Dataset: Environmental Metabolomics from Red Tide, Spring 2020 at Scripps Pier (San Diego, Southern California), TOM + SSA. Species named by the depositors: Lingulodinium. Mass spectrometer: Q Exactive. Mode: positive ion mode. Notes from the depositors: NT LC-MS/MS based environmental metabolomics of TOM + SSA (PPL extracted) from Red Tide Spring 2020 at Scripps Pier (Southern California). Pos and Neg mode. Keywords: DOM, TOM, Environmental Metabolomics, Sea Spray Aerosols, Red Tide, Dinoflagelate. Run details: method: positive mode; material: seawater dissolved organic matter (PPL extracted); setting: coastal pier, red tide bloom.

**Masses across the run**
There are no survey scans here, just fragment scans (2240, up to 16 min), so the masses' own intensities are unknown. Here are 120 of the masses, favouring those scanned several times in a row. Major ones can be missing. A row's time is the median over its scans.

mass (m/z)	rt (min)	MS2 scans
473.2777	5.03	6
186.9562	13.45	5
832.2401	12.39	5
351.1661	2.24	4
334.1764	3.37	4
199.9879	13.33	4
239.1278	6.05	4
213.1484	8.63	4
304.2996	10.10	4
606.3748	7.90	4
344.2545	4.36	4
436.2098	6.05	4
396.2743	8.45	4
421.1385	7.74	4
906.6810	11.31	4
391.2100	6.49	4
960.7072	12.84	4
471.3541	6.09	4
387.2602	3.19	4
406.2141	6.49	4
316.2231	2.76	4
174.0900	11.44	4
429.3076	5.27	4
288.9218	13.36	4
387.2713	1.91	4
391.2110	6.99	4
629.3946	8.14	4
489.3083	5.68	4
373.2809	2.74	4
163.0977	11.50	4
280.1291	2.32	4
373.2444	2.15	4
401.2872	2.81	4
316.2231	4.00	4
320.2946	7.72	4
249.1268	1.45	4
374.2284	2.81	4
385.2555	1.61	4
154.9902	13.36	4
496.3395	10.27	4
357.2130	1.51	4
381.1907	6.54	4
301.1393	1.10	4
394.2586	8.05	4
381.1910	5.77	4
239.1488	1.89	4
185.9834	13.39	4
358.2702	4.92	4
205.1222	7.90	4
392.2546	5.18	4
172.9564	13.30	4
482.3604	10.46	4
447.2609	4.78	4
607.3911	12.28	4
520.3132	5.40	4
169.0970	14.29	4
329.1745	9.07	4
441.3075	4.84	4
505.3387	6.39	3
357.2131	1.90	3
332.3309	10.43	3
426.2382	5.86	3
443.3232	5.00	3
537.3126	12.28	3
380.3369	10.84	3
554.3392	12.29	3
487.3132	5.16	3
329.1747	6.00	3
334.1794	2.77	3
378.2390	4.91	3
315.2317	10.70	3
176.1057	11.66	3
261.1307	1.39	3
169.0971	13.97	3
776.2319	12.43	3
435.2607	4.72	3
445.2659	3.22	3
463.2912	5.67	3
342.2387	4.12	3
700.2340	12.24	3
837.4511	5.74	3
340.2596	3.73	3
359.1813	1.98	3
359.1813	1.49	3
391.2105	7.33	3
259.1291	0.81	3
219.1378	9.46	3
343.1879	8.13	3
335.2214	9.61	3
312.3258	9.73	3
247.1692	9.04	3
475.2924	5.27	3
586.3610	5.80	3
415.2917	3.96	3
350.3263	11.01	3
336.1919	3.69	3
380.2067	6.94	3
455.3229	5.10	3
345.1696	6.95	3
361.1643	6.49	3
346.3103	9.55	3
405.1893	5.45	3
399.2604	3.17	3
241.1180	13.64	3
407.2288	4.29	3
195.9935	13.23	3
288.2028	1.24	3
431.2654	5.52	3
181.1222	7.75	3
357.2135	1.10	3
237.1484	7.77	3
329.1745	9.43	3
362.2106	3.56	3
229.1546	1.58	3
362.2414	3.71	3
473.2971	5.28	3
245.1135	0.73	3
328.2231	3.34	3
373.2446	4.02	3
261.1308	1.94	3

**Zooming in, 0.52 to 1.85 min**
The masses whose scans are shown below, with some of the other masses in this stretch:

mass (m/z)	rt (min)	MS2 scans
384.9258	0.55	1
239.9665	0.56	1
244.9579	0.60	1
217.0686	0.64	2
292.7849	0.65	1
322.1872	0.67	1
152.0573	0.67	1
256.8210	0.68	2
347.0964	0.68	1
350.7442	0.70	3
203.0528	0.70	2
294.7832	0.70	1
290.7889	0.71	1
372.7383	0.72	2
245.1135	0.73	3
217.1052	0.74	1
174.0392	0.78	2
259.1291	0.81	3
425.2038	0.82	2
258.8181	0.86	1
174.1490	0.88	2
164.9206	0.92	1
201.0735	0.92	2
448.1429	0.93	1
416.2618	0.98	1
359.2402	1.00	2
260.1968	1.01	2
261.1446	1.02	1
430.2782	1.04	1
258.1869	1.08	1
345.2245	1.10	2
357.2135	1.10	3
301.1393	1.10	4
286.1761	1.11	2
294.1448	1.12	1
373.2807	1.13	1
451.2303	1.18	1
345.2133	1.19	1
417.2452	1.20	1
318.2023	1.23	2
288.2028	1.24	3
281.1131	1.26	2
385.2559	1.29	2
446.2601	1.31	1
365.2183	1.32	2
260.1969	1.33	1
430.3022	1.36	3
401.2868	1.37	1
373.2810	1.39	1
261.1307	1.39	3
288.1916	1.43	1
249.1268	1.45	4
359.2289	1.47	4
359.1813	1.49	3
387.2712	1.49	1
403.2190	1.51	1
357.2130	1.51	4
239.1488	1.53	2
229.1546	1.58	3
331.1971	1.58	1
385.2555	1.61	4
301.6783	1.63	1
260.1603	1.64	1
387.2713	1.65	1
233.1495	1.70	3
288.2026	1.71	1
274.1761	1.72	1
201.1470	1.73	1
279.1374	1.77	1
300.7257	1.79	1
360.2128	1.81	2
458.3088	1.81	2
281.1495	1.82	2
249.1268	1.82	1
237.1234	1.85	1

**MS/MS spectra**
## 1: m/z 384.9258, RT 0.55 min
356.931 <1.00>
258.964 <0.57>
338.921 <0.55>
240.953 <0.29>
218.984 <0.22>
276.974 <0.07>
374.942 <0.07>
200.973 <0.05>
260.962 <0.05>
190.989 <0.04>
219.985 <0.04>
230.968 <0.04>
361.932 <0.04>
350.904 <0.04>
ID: Reads as inorganic or metal-containing ion.

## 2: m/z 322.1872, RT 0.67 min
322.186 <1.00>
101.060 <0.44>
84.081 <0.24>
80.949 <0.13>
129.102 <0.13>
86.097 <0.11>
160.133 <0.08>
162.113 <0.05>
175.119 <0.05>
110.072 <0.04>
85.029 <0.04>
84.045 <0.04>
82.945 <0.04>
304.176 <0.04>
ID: Tentative composition C14H28NO7+.
Peaks:
322.186 = C14H28NO7+ (precursor)
304.176 = C14H26NO6+ (H2O lost)
162.113 = C7H16NO3+
160.133 = C8H18NO2+
101.060 = C5H9O2+
86.097 = C5H12N+
85.029 = C4H5O2+
84.081 = C5H10N+
84.045 = C4H6NO+

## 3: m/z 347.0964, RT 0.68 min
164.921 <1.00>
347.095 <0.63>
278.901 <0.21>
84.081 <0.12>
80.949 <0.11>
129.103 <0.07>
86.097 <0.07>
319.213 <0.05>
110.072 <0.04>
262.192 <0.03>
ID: Low-mass fragments fit 86.097 C5H12N+, 84.081 C5H10N+.

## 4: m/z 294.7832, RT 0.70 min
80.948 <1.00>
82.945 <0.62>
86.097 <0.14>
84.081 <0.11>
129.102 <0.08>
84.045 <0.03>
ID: Reads as inorganic or metal-containing ion.

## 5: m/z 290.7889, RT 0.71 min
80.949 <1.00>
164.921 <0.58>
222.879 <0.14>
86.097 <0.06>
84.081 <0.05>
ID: Reads as inorganic or metal-containing ion.

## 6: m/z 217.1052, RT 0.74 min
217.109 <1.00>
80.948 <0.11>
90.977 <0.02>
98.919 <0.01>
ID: Reads as inorganic or metal-containing ion. A better scan would help confirm this.

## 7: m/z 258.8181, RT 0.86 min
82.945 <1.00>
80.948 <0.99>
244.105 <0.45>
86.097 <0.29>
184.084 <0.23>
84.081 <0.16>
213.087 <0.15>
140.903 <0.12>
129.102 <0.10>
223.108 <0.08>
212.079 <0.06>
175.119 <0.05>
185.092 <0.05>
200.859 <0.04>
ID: No confident match or formula.

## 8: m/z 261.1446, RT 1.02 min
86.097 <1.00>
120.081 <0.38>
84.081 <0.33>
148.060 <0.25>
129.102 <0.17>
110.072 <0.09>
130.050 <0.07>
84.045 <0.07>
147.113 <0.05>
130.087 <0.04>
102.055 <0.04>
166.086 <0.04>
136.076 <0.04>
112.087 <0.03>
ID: Ion C11H21N2O5+, likely [M+H]+ of C11H20N2O5; structure open.
Candidates for C11H20N2O5 [M+H]+, with the chance of each:
Isoleucylglutamate, CCC(C)C(N)C(=O)NC(CCC(=O)O)C(=O)O, p=0.16
Leu-Glu, CC(C)CC(N)C(=O)NC(CCC(=O)O)C(=O)O, p=0.08
other, p=0.76
Peaks:
148.060 = C5H10NO4+
147.113 = C6H15N2O2+
130.087 = C6H12NO2+
130.050 = C5H8NO3+
86.097 = C5H12N+
84.081 = C5H10N+
84.045 = C4H6NO+

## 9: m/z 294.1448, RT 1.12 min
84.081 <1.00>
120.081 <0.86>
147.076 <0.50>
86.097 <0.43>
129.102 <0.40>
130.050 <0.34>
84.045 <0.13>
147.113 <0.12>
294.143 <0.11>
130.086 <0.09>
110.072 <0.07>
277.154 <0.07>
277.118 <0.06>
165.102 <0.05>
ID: Level 3: C14H19N3O4 | [M+H]+ | Phe-Gln or isomer | NC(=O)CCC(NC(=O)C(N)Cc1ccccc1)C(=O)O.
Peaks:
294.143 = C14H20N3O4+ (precursor)
277.118 = C14H17N2O4+ (NH3 lost)
165.102 = C9H13N2O+
147.113 = C6H15N2O2+
147.076 = C5H11N2O3+
130.086 = C6H12NO2+
130.050 = C5H8NO3+
86.097 = C5H12N+
84.081 = C5H10N+
84.045 = C4H6NO+

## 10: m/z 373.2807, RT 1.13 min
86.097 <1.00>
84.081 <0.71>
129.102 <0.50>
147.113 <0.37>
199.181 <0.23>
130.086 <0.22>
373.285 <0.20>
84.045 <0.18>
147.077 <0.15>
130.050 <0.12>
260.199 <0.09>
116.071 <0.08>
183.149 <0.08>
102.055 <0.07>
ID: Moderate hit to isoleucylisoleucyllysine, CCC(C)C(N)C(=O)NC(C(=O)NC(CCCCN)C(=O)O)C(C)CC; C18H36N4O4 as [M+H]+. The formula is firmer than the structure.
Peaks:
373.285 = C18H37N4O4+ (precursor)
199.181 = C11H23N2O+
147.113 = C6H15N2O2+
130.086 = C6H12NO2+
130.050 = C5H8NO3+
116.071 = C5H10NO2+
102.055 = C4H8NO2+
86.097 = C5H12N+
84.081 = C5H10N+
84.045 = C4H6NO+

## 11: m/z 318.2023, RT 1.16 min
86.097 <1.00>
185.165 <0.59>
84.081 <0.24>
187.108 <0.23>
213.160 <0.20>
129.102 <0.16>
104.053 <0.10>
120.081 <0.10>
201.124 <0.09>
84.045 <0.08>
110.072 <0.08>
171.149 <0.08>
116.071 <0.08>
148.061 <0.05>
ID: Ion C14H28N3O5+, likely [M+H]+ of C14H27N3O5; structure open.
Peaks:
213.160 = C11H21N2O2+
201.124 = C9H17N2O3+
187.108 = C8H15N2O3+
185.165 = C10H21N2O+
171.149 = C9H19N2O+
148.061 = C5H10NO4+
116.071 = C5H10NO2+
110.072 = C5H8N3+
86.097 = C5H12N+
84.081 = C5H10N+
84.045 = C4H6NO+

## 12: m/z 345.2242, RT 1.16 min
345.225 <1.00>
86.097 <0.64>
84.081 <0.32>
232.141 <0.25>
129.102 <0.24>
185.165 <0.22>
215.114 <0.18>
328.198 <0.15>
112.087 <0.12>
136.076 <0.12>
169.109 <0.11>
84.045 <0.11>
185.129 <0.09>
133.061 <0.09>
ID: Ion C14H29N6O4+, likely [M+H]+ of C14H28N6O4; structure open.
Peaks:
345.225 = C14H29N6O4+ (precursor)
328.198 = C14H26N5O4+ (NH3 lost)
232.141 = C8H18N5O3+
215.114 = C8H15N4O3+
185.165 = C10H21N2O+
185.129 = C9H17N2O2+
169.109 = C7H13N4O+
136.076 = C8H10NO+
133.061 = C4H9N2O3+
112.087 = C5H10N3+
86.097 = C5H12N+
84.081 = C5H10N+
84.045 = C4H6NO+

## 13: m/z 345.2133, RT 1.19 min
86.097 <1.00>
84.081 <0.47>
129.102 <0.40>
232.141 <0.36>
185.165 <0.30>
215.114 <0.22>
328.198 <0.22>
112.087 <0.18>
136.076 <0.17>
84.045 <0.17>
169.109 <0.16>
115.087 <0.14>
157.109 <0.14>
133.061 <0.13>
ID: Ion C15H29N4O5+, likely [M+H]+ of C15H28N4O5; structure open.
Peaks:
215.114 = C8H15N4O3+
185.165 = C10H21N2O+
169.109 = C7H13N4O+
157.109 = C6H13N4O+
136.076 = C8H10NO+
133.061 = C4H9N2O3+
115.087 = C5H11N2O+
112.087 = C5H10N3+
86.097 = C5H12N+
84.081 = C5H10N+
84.045 = C4H6NO+

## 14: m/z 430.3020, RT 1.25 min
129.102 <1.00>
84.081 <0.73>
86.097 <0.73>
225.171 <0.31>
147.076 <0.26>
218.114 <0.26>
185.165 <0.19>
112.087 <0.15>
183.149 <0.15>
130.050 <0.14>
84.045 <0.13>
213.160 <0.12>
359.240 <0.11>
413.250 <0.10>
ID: Ion C20H40N5O5+, likely [M+H]+ of C20H39N5O5; structure open.
Peaks:
225.171 = C11H21N4O+
218.114 = C8H16N3O4+
213.160 = C11H21N2O2+
185.165 = C10H21N2O+
183.149 = C10H19N2O+
147.076 = C5H11N2O3+
130.050 = C5H8NO3+
112.087 = C5H10N3+
86.097 = C5H12N+
84.081 = C5H10N+
84.045 = C4H6NO+

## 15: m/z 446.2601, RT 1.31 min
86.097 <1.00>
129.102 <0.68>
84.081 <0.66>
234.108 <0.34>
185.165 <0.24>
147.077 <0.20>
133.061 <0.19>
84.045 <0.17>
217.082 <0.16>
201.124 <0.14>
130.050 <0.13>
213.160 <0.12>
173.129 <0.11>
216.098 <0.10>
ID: Ion C19H36N5O7+, likely [M+H]+ of C19H35N5O7; structure open. Likely class: Polypeptides.
Peaks:
234.108 = C8H16N3O5+
217.082 = C8H13N2O5+
216.098 = C8H14N3O4+
213.160 = C11H21N2O2+
201.124 = C9H17N2O3+
185.165 = C10H21N2O+
173.129 = C8H17N2O2+
147.077 = C5H11N2O3+
133.061 = C4H9N2O3+
130.050 = C5H8NO3+
86.097 = C5H12N+
84.081 = C5H10N+
84.045 = C4H6NO+

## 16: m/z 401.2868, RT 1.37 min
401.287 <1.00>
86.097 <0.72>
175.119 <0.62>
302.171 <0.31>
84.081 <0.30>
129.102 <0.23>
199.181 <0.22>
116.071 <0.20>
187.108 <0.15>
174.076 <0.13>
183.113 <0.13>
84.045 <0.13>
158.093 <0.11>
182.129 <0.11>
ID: [M+H]+ of C18H36N6O4; probably leucylisoleucylarginine, CCC(C)C(NC(=O)C(N)CC(C)C)C(=O)NC(CCCN=C(N)N)C(=O)O or a near isomer. Likely class: Polypeptides.
Peaks:
401.287 = C18H37N6O4+ (precursor)
302.171 = C11H22N6O4+•
199.181 = C11H23N2O+
187.108 = C8H15N2O3+
183.113 = C9H15N2O2+
182.129 = C9H16N3O+
175.119 = C6H15N4O2+
174.076 = C7H12NO4+
158.093 = C6H12N3O2+
116.071 = C5H10NO2+
86.097 = C5H12N+
84.081 = C5H10N+
84.045 = C4H6NO+

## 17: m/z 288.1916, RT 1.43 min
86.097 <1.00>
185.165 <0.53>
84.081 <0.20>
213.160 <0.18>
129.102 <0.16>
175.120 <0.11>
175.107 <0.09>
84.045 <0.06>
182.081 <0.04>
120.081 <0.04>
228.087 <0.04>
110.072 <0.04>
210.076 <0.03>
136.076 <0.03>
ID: Ion C13H26N3O4+, likely [M+H]+ of C13H25N3O4; structure open.
Peaks:
213.160 = C11H21N2O2+ (C2H5NO2 lost)
185.165 = C10H21N2O+
175.107 = C7H15N2O3+
86.097 = C5H12N+
84.081 = C5H10N+
84.045 = C4H6NO+

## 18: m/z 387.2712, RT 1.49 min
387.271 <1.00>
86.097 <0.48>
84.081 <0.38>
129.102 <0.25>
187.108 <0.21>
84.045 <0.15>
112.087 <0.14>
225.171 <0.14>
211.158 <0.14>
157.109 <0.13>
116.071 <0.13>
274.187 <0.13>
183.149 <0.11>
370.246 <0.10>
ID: Ion C17H35N6O4+, likely [M+H]+ of C17H34N6O4; structure open.
Peaks:
387.271 = C17H35N6O4+ (precursor)
370.246 = C17H32N5O4+ (NH3 lost)
225.171 = C11H21N4O+
187.108 = C8H15N2O3+
183.149 = C10H19N2O+
157.109 = C6H13N4O+
116.071 = C5H10NO2+
112.087 = C5H10N3+
86.097 = C5H12N+
84.081 = C5H10N+
84.045 = C4H6NO+

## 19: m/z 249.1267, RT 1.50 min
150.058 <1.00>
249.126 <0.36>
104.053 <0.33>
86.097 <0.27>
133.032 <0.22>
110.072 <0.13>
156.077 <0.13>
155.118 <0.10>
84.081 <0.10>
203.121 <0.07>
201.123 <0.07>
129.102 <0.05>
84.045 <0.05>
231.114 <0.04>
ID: Level 3: related to the [M+H]+ ion of Glycyl-dl-methionine, CSCCC(NC(=O)CN)C(=O)O, with +C3H6 (+42.0470 Da). 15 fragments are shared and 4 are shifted. So [M+H]+ of C10H20N2O3S. The scaffold is a hypothesis.
Peaks:
249.126 = C10H21N2O3S+ (precursor)
203.121 = C9H19N2OS+ (CH2O2 lost)
201.123 = C9H17N2O3+ (CH4S lost)
155.118 = C8H15N2O+ (C2H6O2S lost)
150.058 = C5H12NO2S+ (C5H9NO lost)
133.032 = C5H9O2S+
104.053 = C4H10NS+
86.097 = C5H12N+
84.081 = C5H10N+
84.045 = C4H6NO+

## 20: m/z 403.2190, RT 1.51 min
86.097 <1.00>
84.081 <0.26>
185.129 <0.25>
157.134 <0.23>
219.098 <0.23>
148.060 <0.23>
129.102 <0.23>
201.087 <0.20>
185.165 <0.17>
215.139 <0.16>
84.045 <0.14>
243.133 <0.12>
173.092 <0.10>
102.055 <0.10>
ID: Ion C17H31N4O7+, likely [M+H]+ of C17H30N4O7; structure open.
Peaks:
243.133 = C11H19N2O4+
219.098 = C8H15N2O5+
215.139 = C10H19N2O3+
201.087 = C8H13N2O4+
185.165 = C10H21N2O+
185.129 = C9H17N2O2+
173.092 = C7H13N2O3+
157.134 = C8H17N2O+
148.060 = C5H10NO4+
102.055 = C4H8NO2+
86.097 = C5H12N+
84.081 = C5H10N+
84.045 = C4H6NO+

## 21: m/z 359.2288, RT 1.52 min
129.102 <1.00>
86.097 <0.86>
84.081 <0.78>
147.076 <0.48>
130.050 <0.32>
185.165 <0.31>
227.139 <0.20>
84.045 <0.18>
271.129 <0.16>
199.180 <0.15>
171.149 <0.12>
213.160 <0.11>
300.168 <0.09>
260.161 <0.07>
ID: Ion C16H31N4O5+, likely [M+H]+ of C16H30N4O5; structure open. Likely class: Polypeptides.
Peaks:
271.129 = C12H19N2O5+ (C4H12N2 lost)
260.161 = C11H22N3O4+ (C5H9NO lost)
227.139 = C11H19N2O3+
213.160 = C11H21N2O2+
199.180 = C11H23N2O+
185.165 = C10H21N2O+
171.149 = C9H19N2O+
147.076 = C5H11N2O3+
130.050 = C5H8NO3+
86.097 = C5H12N+
84.081 = C5H10N+
84.045 = C4H6NO+

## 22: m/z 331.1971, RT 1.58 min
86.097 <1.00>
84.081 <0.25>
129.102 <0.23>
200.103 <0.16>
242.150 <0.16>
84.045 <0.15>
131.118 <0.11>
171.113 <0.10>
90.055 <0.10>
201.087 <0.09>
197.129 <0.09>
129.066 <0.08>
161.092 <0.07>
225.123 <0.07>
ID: Ion C14H27N4O5+, likely [M+H]+ of C14H26N4O5; structure open.
Peaks:
242.150 = C11H20N3O3+ (C3H7NO2 lost)
225.123 = C11H17N2O3+
201.087 = C8H13N2O4+
200.103 = C8H14N3O3+
197.129 = C10H17N2O2+
171.113 = C8H15N2O2+
161.092 = C6H13N2O3+
131.118 = C6H15N2O+
129.066 = C5H9N2O2+
90.055 = C3H8NO2+
86.097 = C5H12N+
84.081 = C5H10N+
84.045 = C4H6NO+

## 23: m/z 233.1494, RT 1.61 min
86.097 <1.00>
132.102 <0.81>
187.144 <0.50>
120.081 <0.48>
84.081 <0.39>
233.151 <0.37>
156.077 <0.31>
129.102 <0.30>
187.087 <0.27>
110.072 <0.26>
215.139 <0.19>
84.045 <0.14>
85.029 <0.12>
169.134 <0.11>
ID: Ion C10H21N2O4+, likely [M+H]+ of C10H20N2O4; structure open.
Candidates for C10H20N2O4 [M+H]+, with the chance of each:
Threonylleucine, CC(C)CC(NC(=O)C(N)C(C)O)C(=O)O, p=0.06
Thr-Ile, CCC(C)C(NC(=O)C(N)C(C)O)C(=O)O, p=0.04
other, p=0.90
Peaks:
233.151 = C10H21N2O4+ (precursor)
215.139 = C10H19N2O3+ (H2O lost)
187.144 = C9H19N2O2+ (CH2O2 lost)
169.134 = C9H17N2O+ (CH2O2 + H2O lost)
132.102 = C6H14NO2+
86.097 = C5H12N+
85.029 = C4H5O2+
84.081 = C5H10N+
84.045 = C4H6NO+

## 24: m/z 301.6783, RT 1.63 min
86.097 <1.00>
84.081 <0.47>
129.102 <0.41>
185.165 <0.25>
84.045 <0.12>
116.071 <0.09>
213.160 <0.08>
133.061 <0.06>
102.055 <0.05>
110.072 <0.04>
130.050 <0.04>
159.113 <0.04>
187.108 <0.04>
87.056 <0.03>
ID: Low-mass fragments fit 86.097 C5H12N+, 84.081 C5H10N+, 84.045 C4H6NO+. Often a marker: 86.097 (leucine or isoleucine immonium), 84.081 (lysine or pipecolate immonium); isomers are possible.

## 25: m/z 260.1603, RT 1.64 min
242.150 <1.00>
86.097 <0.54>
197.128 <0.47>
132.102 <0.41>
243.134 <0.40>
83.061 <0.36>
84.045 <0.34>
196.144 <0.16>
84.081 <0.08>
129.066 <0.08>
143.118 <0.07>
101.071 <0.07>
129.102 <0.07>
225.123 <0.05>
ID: Ion C11H22N3O4+, likely [M+H]+ of C11H21N3O4; structure open. Likely class: Carboxylic acids and derivatives.
Candidates for C11H21N3O4 [M+H]+, with the chance of each:
Gln-Ile, CCC(C)C(NC(=O)C(N)CCC(N)=O)C(=O)O, p=0.10
Gln-Leu, CC(C)CC(NC(=O)C(N)CCC(N)=O)C(=O)O, p=0.06
other, p=0.84
Peaks:
243.134 = C11H19N2O4+ (NH3 lost)
242.150 = C11H20N3O3+ (H2O lost)
225.123 = C11H17N2O3+ (H2O + NH3 lost)
197.128 = C10H17N2O2+ (CH5NO2 lost)
196.144 = C10H18N3O+ (CH2O2 + H2O lost)
143.118 = C7H15N2O+
132.102 = C6H14NO2+
129.066 = C5H9N2O2+
101.071 = C4H9N2O+
86.097 = C5H12N+
84.081 = C5H10N+
84.045 = C4H6NO+
83.061 = C4H7N2+

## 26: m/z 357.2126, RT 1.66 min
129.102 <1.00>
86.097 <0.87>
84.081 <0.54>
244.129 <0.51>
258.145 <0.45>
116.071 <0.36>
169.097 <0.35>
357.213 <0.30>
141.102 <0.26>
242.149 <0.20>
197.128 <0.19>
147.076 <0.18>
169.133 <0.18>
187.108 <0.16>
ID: Ion C16H29N4O5+, likely [M+H]+ of C16H28N4O5; structure open.
Peaks:
357.213 = C16H29N4O5+ (precursor)
258.145 = C11H20N3O4+ (C5H9NO lost)
244.129 = C10H18N3O4+
242.149 = C11H20N3O3+
197.128 = C10H17N2O2+
187.108 = C8H15N2O3+
169.133 = C9H17N2O+
169.097 = C8H13N2O2+
147.076 = C5H11N2O3+
141.102 = C7H13N2O+
116.071 = C5H10NO2+
86.097 = C5H12N+
84.081 = C5H10N+

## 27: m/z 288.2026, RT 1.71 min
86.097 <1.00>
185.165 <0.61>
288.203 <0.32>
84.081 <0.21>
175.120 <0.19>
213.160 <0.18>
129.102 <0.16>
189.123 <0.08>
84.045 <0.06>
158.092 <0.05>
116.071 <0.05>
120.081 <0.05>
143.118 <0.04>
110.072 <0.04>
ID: Ion C12H26N5O3+, likely [M+H]+ of C12H25N5O3; structure open. Likely class: Carboxylic acids and derivatives.
Candidates for C12H25N5O3 [M+H]+, with the chance of each:
LR dipeptide, CC(C)CC(N)C(=O)NC(CCCN=C(N)N)C(=O)O, p=0.24
isoleucylarginine, CCC(C)C(N)C(=O)NC(CCCN=C(N)N)C(=O)O, p=0.13
other, p=0.63
Peaks:
288.203 = C12H26N5O3+ (precursor)
213.160 = C11H21N2O2+ (CH5N3O lost)
189.123 = C8H17N2O3+ (C4H9N3 lost)
185.165 = C10H21N2O+
175.120 = C6H15N4O2+
158.092 = C6H12N3O2+
143.118 = C7H15N2O+
116.071 = C5H10NO2+
86.097 = C5H12N+
84.081 = C5H10N+
84.045 = C4H6NO+

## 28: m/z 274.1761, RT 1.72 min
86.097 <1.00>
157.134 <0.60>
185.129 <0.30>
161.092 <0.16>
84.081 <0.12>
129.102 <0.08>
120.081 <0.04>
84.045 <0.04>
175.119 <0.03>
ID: Ion C12H24N3O4+, likely [M+H]+ of C12H23N3O4; structure open. Likely class: Polypeptides.
Candidates for C12H23N3O4 [M+H]+, with the chance of each:
Ile-Ala-Ala, CCC(C)C(N)C(=O)NC(C)C(=O)NC(C)C(=O)O, p=0.15
Leu-Ala-Ala, CC(C)CC(N)C(=O)NC(C)C(=O)NC(C)C(=O)O, p=0.11
other, p=0.74
Peaks:
185.129 = C9H17N2O2+ (C3H7NO2 lost)
161.092 = C6H13N2O3+
157.134 = C8H17N2O+
86.097 = C5H12N+
84.081 = C5H10N+

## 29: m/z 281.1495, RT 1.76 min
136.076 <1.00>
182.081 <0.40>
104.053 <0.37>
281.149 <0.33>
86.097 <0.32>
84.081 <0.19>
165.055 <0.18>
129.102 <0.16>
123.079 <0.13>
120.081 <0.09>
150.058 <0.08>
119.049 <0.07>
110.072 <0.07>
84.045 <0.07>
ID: Ion C14H21N2O4+, likely [M+H]+ of C14H20N2O4; structure open.
Peaks:
281.149 = C14H21N2O4+ (precursor)
182.081 = C9H12NO3+ (C5H9NO lost)
165.055 = C9H9O3+
136.076 = C8H10NO+
119.049 = C8H7O+
86.097 = C5H12N+
84.081 = C5H10N+
84.045 = C4H6NO+

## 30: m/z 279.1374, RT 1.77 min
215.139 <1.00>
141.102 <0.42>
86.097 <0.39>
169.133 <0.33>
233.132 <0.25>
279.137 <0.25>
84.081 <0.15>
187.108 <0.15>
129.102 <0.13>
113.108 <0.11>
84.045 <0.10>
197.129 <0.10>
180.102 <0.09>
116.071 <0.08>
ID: Ion C11H23N2O4S+, likely [M+H]+ of C11H22N2O4S; structure open. Likely class: Carboxylic acids and derivatives.
Peaks:
279.137 = C11H23N2O4S+ (precursor)
233.132 = C10H21N2O2S+ (CH2O2 lost)
215.139 = C10H19N2O3+ (CH4OS lost)
197.129 = C10H17N2O2+
187.108 = C8H15N2O3+ (C3H8OS lost)
180.102 = C10H14NO2+
169.133 = C9H17N2O+
141.102 = C7H13N2O+
116.071 = C5H10NO2+
113.108 = C6H13N2+
86.097 = C5H12N+
84.081 = C5H10N+
84.045 = C4H6NO+

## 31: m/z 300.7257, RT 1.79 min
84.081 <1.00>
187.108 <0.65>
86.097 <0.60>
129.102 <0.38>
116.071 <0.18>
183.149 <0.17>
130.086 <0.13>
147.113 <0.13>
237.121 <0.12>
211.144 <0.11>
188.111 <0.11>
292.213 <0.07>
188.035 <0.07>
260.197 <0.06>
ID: Low-mass fragments fit 86.097 C5H12N+, 84.081 C5H10N+. Often a marker: 86.097 (leucine or isoleucine immonium), 84.081 (lysine or pipecolate immonium); isomers are possible.

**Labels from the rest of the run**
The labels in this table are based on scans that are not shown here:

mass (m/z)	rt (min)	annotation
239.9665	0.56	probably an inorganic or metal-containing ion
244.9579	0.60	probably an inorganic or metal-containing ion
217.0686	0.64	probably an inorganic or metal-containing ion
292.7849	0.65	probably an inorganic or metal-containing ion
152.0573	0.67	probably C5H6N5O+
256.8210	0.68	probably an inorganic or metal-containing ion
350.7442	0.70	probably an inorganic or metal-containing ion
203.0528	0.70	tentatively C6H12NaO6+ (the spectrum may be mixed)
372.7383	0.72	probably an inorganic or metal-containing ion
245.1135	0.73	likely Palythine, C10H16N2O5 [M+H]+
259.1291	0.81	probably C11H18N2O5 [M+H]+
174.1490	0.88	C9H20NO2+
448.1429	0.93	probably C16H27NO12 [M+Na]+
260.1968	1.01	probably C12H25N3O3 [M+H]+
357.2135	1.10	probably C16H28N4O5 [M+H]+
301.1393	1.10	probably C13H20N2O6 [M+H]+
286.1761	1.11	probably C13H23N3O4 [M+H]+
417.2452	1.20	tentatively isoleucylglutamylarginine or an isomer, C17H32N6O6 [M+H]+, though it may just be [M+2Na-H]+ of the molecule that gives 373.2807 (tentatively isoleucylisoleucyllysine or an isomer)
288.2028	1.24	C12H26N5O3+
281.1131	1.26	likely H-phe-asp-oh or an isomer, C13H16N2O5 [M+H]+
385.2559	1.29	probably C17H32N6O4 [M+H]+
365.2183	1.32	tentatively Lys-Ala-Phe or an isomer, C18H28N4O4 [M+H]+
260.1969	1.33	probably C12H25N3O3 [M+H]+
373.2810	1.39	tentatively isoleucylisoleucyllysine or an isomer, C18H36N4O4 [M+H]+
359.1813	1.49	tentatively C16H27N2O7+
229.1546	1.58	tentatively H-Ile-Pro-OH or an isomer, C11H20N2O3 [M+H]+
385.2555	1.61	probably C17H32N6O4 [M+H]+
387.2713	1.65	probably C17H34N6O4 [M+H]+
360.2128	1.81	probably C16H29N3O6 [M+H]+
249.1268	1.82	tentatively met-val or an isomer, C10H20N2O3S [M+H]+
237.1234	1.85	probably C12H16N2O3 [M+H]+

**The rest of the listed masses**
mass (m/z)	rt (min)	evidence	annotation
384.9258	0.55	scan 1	probably an inorganic or metal-containing ion
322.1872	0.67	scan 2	tentatively C14H28NO7+
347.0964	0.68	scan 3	not assigned
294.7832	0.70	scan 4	probably an inorganic or metal-containing ion
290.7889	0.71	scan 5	probably an inorganic or metal-containing ion
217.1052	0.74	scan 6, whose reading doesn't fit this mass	not assigned
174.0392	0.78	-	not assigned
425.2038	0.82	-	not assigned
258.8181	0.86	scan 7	not assigned
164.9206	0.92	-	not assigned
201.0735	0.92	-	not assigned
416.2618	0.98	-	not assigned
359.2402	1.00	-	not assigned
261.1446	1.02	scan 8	probably C11H20N2O5 [M+H]+
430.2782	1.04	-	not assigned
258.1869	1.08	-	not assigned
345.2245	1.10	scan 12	probably C14H28N6O4 [M+H]+
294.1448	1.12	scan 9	tentatively Phe-Gln or an isomer, C14H19N3O4 [M+H]+
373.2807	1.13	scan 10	tentatively isoleucylisoleucyllysine or an isomer, C18H36N4O4 [M+H]+
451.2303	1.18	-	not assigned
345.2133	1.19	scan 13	probably C15H28N4O5 [M+H]+
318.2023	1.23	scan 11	probably C14H27N3O5 [M+H]+
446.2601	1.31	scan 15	probably C19H35N5O7 [M+H]+
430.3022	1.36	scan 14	probably C20H39N5O5 [M+H]+
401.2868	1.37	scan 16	likely leucylisoleucylarginine or an isomer, C18H36N6O4 [M+H]+
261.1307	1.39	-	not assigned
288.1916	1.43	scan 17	probably C13H25N3O4 [M+H]+
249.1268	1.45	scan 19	probably C10H20N2O3S [M+H]+
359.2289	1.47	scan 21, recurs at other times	probably C16H30N4O5 [M+H]+ (perhaps background, or a peak's tail)
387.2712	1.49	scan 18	probably C17H34N6O4 [M+H]+
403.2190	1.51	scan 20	probably C17H30N4O7 [M+H]+
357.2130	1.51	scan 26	probably C16H28N4O5 [M+H]+
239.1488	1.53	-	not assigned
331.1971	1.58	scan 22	probably C14H26N4O5 [M+H]+
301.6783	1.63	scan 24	not assigned
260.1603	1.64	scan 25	probably C11H21N3O4 [M+H]+
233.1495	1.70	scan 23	probably C10H20N2O4 [M+H]+
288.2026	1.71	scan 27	probably C12H25N5O3 [M+H]+
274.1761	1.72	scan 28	probably C12H23N3O4 [M+H]+
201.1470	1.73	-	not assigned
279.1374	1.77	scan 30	probably C11H22N2O4S [M+H]+
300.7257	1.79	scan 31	not assigned
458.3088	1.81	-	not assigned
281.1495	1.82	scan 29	probably C14H20N2O4 [M+H]+